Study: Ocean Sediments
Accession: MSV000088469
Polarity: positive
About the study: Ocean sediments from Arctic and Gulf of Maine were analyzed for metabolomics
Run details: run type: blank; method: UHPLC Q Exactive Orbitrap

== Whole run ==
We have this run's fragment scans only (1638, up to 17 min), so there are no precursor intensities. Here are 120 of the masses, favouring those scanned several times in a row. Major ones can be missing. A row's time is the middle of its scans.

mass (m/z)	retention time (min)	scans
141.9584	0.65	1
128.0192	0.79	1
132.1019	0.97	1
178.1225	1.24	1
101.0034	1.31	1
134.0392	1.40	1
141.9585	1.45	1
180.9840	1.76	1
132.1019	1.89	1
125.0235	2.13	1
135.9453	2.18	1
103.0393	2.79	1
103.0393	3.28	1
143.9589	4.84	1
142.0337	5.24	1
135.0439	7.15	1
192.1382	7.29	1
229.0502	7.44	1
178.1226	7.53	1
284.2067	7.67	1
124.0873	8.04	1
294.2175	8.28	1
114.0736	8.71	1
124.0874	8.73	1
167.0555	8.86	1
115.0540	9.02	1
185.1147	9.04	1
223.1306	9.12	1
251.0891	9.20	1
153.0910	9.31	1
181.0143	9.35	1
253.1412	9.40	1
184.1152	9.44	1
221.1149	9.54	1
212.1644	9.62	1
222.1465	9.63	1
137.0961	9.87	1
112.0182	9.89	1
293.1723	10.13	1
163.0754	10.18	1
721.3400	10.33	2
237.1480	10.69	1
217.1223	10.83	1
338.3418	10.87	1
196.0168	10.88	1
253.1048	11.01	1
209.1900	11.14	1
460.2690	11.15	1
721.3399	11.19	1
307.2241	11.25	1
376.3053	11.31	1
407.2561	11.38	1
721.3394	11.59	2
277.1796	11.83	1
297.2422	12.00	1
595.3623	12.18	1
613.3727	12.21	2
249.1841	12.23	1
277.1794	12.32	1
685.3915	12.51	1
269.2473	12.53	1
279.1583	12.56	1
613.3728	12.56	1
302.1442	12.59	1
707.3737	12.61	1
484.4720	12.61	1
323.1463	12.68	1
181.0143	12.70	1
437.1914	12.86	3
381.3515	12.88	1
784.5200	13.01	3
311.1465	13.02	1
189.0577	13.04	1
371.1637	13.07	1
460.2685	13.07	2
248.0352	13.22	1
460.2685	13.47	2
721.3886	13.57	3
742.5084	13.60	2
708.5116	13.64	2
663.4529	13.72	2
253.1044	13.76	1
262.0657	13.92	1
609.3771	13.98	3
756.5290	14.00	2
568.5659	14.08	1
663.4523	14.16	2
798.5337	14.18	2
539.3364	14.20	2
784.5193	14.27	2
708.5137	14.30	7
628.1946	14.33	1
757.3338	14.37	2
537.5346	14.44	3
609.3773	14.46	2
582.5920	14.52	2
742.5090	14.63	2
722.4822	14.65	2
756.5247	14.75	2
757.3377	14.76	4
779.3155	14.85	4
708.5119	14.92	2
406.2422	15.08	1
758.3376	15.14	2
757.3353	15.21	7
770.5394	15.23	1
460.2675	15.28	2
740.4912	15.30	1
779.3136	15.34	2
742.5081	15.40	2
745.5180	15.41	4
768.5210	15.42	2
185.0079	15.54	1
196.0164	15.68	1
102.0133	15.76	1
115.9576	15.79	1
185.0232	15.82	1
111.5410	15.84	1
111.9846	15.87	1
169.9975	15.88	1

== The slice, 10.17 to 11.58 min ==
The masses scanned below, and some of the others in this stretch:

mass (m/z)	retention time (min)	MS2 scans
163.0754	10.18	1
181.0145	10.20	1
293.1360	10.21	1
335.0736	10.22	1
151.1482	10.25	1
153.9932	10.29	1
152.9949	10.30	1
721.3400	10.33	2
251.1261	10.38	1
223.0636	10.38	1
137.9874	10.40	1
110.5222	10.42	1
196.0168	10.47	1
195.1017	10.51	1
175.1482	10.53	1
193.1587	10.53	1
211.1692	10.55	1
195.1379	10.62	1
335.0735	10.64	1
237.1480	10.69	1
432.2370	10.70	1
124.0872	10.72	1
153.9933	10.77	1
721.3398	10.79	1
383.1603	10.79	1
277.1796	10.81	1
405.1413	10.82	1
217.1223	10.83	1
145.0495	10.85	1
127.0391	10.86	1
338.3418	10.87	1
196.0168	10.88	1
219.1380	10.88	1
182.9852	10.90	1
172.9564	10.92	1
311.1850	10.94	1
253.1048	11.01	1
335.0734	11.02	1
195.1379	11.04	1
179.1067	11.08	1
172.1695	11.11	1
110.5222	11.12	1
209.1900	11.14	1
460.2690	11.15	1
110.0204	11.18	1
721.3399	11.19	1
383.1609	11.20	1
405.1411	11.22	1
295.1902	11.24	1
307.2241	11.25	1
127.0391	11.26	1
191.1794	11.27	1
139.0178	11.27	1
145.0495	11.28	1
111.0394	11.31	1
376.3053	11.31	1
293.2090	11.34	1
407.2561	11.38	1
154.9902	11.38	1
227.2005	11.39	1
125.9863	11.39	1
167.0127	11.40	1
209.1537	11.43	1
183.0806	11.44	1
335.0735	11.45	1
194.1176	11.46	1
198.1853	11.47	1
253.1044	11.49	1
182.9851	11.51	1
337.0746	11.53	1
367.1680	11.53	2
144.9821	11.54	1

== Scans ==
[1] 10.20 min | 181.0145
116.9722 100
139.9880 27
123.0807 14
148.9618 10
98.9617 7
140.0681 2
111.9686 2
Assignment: Reads as inorganic or metal-containing ion. Confidence 0.80.

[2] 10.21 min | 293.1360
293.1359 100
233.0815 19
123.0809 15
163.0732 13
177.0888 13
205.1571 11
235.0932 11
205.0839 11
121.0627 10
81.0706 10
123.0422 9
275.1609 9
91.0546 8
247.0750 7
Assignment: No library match. No confident formula. Low-mass fragments fit 123.0809 C8H11O+, 91.0546 C7H7+, 81.0706 C6H9+.

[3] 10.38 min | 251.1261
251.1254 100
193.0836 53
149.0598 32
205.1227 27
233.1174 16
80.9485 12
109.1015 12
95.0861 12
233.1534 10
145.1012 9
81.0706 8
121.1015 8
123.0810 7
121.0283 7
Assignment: Best ion formula, uncertain: C12H20NaO4+. This ion alone may not settle the call. Confidence 0.73.
Peak formulas, by exact mass: 251.1254 C12H20NaO4+ (precursor) | 193.0836 C9H14NaO3+ | 149.0598 C9H9O2+ | 145.1012 C11H13+ | 123.0810 C8H11O+ | 121.1015 C9H13+ | 121.0283 C7H5O2+ | 109.1015 C8H13+ | 95.0861 C7H11+ | 81.0706 C6H9+

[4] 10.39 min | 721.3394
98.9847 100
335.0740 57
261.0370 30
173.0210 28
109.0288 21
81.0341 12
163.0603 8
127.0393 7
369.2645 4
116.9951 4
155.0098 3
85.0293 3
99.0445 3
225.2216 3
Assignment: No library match. Tentative formulas, best first: C35H54NaO14+ 0.20. Low-mass fragments fit 163.0603 C6H11O5+, 127.0393 C6H7O3+, 109.0288 C6H5O2+, 81.0341 C5H5O+.

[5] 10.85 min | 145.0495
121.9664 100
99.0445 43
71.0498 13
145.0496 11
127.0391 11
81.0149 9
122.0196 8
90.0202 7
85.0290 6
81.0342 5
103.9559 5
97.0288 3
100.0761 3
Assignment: Composition C6H9O4+; not identified further. Some main peaks are unassigned, so the spectrum may be mixed.

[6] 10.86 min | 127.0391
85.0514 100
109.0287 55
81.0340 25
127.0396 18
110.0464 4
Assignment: Composition C6H7O3+; not identified further.

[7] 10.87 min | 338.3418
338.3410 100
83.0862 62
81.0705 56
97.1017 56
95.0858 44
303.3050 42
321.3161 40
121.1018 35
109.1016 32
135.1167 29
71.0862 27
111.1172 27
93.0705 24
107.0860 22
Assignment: Likely formula C22H43NO ([M+H]+, ion C22H44NO+). Confidence 0.96. Class: Fatty Acyls.
Peak formulas, by exact mass: 338.3410 C22H44NO+ (precursor) | 321.3161 C22H41O+ | 303.3050 C22H39+ | 135.1167 C10H15+ | 121.1018 C9H13+ | 111.1172 C8H15+ | 109.1016 C8H13+ | 107.0860 C8H11+ | 97.1017 C7H13+ | 95.0858 C7H11+ | 93.0705 C7H9+ | 83.0862 C6H11+ | 81.0705 C6H9+ | 71.0862 C5H11+

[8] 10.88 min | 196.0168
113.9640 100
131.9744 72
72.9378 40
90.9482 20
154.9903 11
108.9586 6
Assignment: Reads as inorganic or metal-containing ion. Confidence 0.80.

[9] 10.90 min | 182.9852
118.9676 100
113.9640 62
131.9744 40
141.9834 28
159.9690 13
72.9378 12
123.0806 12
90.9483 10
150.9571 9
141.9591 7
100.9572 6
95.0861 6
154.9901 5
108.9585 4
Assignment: Reads as inorganic or metal-containing ion. Confidence 0.80.

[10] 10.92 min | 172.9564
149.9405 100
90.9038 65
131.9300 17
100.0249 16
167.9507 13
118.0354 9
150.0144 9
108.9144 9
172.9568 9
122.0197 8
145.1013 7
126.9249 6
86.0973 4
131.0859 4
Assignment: Reads as inorganic or metal-containing ion. Confidence 0.80.

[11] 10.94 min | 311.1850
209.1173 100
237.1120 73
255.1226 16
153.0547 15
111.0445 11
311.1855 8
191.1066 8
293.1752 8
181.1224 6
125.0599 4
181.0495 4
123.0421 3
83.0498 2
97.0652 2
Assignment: Likely formula C17H26O5 ([M+H]+, ion C17H27O5+). Confidence 0.89.
Peak formulas, by exact mass: 311.1855 C17H27O5+ (precursor) | 293.1752 C17H25O4+ | 255.1226 C13H19O5+ | 237.1120 C13H17O4+ | 209.1173 C12H17O3+ | 191.1066 C12H15O2+ | 181.1224 C11H17O2+ | 153.0547 C8H9O3+ | 125.0599 C7H9O2+ | 111.0445 C6H7O2+

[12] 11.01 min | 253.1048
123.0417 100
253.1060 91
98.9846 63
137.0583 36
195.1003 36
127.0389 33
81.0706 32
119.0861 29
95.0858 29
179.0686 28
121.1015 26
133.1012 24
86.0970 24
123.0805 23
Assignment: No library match. No confident formula. Low-mass fragments fit 127.0389 C6H7O3+, 123.0805 C8H11O+, 121.1015 C9H13+, 95.0858 C7H11+, 86.0970 C5H12N+.

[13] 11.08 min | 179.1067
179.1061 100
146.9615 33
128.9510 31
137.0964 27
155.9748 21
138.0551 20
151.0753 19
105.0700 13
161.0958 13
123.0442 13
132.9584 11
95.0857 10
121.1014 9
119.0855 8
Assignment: Composition C11H15O2+; not identified further. Confidence 1.00.
Peak formulas, by exact mass: 179.1061 C11H15O2+ (precursor) | 161.0958 C11H13O+ | 151.0753 C9H11O2+ | 137.0964 C9H13O+ | 123.0442 C7H7O2+ | 121.1014 C9H13+ | 119.0855 C9H11+ | 105.0700 C8H9+ | 95.0857 C7H11+

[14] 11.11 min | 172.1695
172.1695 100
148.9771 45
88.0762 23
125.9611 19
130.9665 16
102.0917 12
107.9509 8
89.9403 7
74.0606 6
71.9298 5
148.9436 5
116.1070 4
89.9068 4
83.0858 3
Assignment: Likely formula C10H21NO ([M+H]+, ion C10H22NO+).

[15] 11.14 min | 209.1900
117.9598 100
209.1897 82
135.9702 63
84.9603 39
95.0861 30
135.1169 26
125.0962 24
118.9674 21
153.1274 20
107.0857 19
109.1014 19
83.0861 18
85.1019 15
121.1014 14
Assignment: Best ion formula, uncertain: C14H25O+.

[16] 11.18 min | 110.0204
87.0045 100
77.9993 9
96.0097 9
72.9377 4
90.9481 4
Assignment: Reads as inorganic or metal-containing ion. Confidence 0.92.

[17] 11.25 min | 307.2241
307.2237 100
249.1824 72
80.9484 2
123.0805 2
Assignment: Best ion formula, uncertain: C17H32NaO3+. Confidence 0.57.
Peak formulas, by exact mass: 307.2237 C17H32NaO3+ (precursor) | 249.1824 C14H26NaO2+

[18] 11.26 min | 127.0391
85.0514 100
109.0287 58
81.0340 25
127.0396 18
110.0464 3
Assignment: Composition C6H7O3+; not identified further.

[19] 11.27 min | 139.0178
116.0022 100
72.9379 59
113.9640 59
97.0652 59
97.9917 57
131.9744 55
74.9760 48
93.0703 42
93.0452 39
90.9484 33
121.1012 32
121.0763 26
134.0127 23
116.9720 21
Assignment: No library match. No confident formula.

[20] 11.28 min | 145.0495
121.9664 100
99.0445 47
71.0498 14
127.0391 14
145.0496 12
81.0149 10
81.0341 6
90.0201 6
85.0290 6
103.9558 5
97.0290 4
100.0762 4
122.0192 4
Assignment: Composition C6H9O4+; not identified further. Some main peaks are unassigned, so the spectrum may be mixed.

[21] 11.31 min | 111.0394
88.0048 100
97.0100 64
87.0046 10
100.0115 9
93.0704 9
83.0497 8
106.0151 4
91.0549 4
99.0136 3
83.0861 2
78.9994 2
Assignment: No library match. No confident formula.

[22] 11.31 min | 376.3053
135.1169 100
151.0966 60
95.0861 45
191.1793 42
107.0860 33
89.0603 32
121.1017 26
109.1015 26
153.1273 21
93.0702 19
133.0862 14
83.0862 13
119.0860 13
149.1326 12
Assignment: Likely formula C20H38O5 ([M+NH4]+, ion C20H42NO5+). Confidence 0.89.
Peak formulas, by exact mass: 191.1793 C14H23+ | 153.1273 C10H17O+ | 151.0966 C6H15O4+ | 149.1326 C11H17+ | 135.1169 C10H15+ | 121.1017 C9H13+ | 119.0860 C9H11+ | 109.1015 C8H13+ | 107.0860 C8H11+ | 95.0861 C7H11+ | 93.0702 C7H9+ | 83.0862 C6H11+

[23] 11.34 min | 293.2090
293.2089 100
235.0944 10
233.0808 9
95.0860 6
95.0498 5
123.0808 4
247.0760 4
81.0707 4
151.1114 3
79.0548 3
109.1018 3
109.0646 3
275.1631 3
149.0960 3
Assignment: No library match. No confident formula. Low-mass fragments fit 109.1018 C8H13+, 95.0860 C7H11+, 79.0548 C6H7+.

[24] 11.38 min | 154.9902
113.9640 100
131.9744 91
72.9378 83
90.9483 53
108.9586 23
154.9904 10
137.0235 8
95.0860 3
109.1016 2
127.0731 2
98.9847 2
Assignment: Reads as inorganic or metal-containing ion. Confidence 0.80.

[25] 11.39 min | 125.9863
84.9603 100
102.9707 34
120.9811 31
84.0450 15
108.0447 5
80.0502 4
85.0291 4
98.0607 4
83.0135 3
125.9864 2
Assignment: Likely calcium adduct ion: CaC3H4NO2+. Confidence 0.65.

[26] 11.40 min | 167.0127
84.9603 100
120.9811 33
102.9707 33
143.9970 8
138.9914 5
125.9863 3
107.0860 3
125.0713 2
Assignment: Reads as inorganic or metal-containing ion. Confidence 0.80.

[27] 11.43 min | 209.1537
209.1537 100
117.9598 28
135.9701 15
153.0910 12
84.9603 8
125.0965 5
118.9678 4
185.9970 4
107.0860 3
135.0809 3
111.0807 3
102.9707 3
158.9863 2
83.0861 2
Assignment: Likely formula C13H20O2 ([M+H]+, ion C13H21O2+).

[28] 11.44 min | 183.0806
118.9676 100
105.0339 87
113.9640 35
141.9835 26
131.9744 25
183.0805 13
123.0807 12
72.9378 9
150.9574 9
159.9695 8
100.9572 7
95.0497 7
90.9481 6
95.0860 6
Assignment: Composition C13H11O+; not identified further. Some main peaks are unassigned, so the spectrum may be mixed.

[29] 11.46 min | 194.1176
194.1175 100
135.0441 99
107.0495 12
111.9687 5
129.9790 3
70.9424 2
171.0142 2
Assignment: Tentatively (4-carboxyphenyl)methyl-trimethylazanium, C[N+](C)(C)Cc1ccc(C(=O)O)cc1 or a related isomer (C11H16NO2, [M]+). Confidence 0.52.
Peak formulas, by exact mass: 194.1175 C11H16NO2+ (precursor) | 135.0441 C8H7O2+ | 107.0495 C7H7O+
Ranked candidates for C11H16NO2 [M]+: (4-carboxyphenyl)methyl-trimethylazanium, C[N+](C)(C)Cc1ccc(C(=O)O)cc1: 48% | (3-carboxyphenyl)methyl-trimethylazanium, C[N+](C)(C)Cc1cccc(C(=O)O)c1: 6% | other: 46%

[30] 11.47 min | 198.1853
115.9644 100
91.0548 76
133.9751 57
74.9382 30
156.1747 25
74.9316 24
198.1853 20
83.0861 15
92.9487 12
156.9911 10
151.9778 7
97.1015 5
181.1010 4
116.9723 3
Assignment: Composition C12H24NO+; not identified further. A better scan would help confirm this. Some main peaks are unassigned, so the spectrum may be mixed.

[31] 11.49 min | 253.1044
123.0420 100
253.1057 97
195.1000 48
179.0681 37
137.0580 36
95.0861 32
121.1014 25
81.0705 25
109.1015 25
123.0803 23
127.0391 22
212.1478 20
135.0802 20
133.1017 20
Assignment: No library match. No confident formula. Low-mass fragments fit 127.0391 C6H7O3+, 123.0803 C8H11O+, 121.1014 C9H13+, 109.1015 C8H13+, 95.0861 C7H11+, 81.0705 C6H9+.

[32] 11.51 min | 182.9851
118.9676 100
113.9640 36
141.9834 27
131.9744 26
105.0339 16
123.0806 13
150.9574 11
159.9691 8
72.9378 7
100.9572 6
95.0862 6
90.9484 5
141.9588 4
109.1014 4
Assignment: Reads as inorganic or metal-containing ion. Confidence 0.80.

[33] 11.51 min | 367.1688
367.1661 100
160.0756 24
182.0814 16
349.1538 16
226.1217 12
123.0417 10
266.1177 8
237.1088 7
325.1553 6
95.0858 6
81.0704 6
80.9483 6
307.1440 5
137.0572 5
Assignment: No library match. No confident formula. Low-mass fragments fit 160.0756 C10H10NO+, 95.0858 C7H11+, 81.0704 C6H9+.

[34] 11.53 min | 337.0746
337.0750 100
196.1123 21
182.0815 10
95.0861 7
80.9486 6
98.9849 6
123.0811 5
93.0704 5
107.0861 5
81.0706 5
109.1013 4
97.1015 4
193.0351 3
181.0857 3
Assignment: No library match. Tentative formulas, best first: C16H15ClFN2O3+ 0.09. Low-mass fragments fit 123.0811 C8H11O+, 109.1013 C8H13+, 107.0861 C8H11+, 97.1015 C7H13+, 95.0861 C7H11+, 93.0704 C7H9+.

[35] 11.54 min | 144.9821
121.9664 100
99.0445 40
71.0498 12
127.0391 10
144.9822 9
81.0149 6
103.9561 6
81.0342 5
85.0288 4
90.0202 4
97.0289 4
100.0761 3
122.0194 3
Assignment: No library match. No confident formula.

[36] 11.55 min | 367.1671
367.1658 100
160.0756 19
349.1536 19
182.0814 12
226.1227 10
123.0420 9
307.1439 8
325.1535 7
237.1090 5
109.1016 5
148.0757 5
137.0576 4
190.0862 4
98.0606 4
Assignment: Best ion formula, uncertain: C21H23N2O4+. Confidence 0.80.
Peak formulas, by exact mass: 367.1658 C21H23N2O4+ (precursor) | 307.1439 C19H19N2O2+ | 226.1227 C15H16NO+ | 190.0862 C11H12NO2+ | 182.0814 C9H12NO3+ | 160.0756 C10H10NO+ | 148.0757 C9H10NO+ | 109.1016 C8H13+ | 98.0606 C5H8NO+

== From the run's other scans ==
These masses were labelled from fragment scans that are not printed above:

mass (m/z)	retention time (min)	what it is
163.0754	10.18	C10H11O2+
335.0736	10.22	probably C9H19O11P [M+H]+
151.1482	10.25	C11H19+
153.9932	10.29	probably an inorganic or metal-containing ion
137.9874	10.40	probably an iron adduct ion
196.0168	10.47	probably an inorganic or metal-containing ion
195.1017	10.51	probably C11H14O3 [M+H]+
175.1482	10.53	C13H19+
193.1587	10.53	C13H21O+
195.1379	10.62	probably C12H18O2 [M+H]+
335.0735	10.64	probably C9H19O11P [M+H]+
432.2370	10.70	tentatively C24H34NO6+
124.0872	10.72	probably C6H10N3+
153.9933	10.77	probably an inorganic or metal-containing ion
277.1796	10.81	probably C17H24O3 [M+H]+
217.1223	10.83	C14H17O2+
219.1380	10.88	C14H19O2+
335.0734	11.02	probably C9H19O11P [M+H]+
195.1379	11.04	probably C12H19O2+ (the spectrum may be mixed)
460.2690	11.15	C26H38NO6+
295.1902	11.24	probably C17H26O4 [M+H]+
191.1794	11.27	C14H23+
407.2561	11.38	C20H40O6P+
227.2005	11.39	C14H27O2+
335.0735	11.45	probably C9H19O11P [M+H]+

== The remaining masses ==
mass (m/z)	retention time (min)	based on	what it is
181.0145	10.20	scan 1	probably an inorganic or metal-containing ion
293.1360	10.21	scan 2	not assigned
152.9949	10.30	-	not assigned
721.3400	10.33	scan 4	not assigned
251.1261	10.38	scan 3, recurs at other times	tentatively C12H20NaO4+ (perhaps background, or a peak's tail)
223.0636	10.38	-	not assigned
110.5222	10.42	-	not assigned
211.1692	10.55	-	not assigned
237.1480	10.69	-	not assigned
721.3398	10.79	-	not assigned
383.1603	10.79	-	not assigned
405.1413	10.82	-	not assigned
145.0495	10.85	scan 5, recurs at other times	probably C6H9O4+ (the spectrum may be mixed) (perhaps background, or a peak's tail)
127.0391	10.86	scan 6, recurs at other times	probably C6H7O3+ (perhaps background, or a peak's tail)
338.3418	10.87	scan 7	probably C22H43NO [M+H]+
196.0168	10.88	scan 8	probably an inorganic or metal-containing ion
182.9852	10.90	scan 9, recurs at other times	probably an inorganic or metal-containing ion (perhaps background, or a peak's tail)
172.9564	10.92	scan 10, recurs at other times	probably an inorganic or metal-containing ion (perhaps background, or a peak's tail)
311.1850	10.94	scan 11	probably C17H26O5 [M+H]+
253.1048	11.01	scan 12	not assigned
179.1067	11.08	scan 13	C11H15O2+
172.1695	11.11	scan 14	probably C10H21NO [M+H]+
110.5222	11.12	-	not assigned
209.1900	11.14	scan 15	tentatively C14H25O+
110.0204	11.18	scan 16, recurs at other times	probably an inorganic or metal-containing ion (perhaps background, or a peak's tail)
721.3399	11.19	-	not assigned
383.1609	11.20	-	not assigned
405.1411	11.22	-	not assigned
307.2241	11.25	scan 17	tentatively C17H32NaO3+
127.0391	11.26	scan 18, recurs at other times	probably C6H7O3+ (perhaps background, or a peak's tail)
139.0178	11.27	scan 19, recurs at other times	not assigned (perhaps background, or a peak's tail)
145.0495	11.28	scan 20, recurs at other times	probably C6H9O4+ (the spectrum may be mixed) (perhaps background, or a peak's tail)
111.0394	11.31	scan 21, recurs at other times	not assigned (perhaps background, or a peak's tail)
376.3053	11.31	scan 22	probably C20H38O5 [M+NH4]+
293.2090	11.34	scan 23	not assigned
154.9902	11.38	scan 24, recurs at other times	probably an inorganic or metal-containing ion (perhaps background, or a peak's tail)
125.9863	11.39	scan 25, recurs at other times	probably a calcium adduct ion (perhaps background, or a peak's tail)
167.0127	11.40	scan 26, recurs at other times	probably an inorganic or metal-containing ion (perhaps background, or a peak's tail)
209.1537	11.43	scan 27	probably C13H20O2 [M+H]+
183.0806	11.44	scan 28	probably C13H11O+ (the spectrum may be mixed)
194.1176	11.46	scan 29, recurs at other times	tentatively (4-carboxyphenyl)methyl-trimethylazanium or an isomer, C11H16NO2 [M]+, usually a lab contaminant (perhaps background, or a peak's tail)
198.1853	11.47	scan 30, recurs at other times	probably C12H24NO+ (the spectrum may be mixed) (perhaps background, or a peak's tail)
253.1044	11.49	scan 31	not assigned
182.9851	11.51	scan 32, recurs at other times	probably an inorganic or metal-containing ion (perhaps background, or a peak's tail)
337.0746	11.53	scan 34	not assigned
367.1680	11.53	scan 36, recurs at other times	tentatively C21H23N2O4+ (perhaps background, or a peak's tail)
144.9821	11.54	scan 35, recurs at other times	not assigned (perhaps background, or a peak's tail)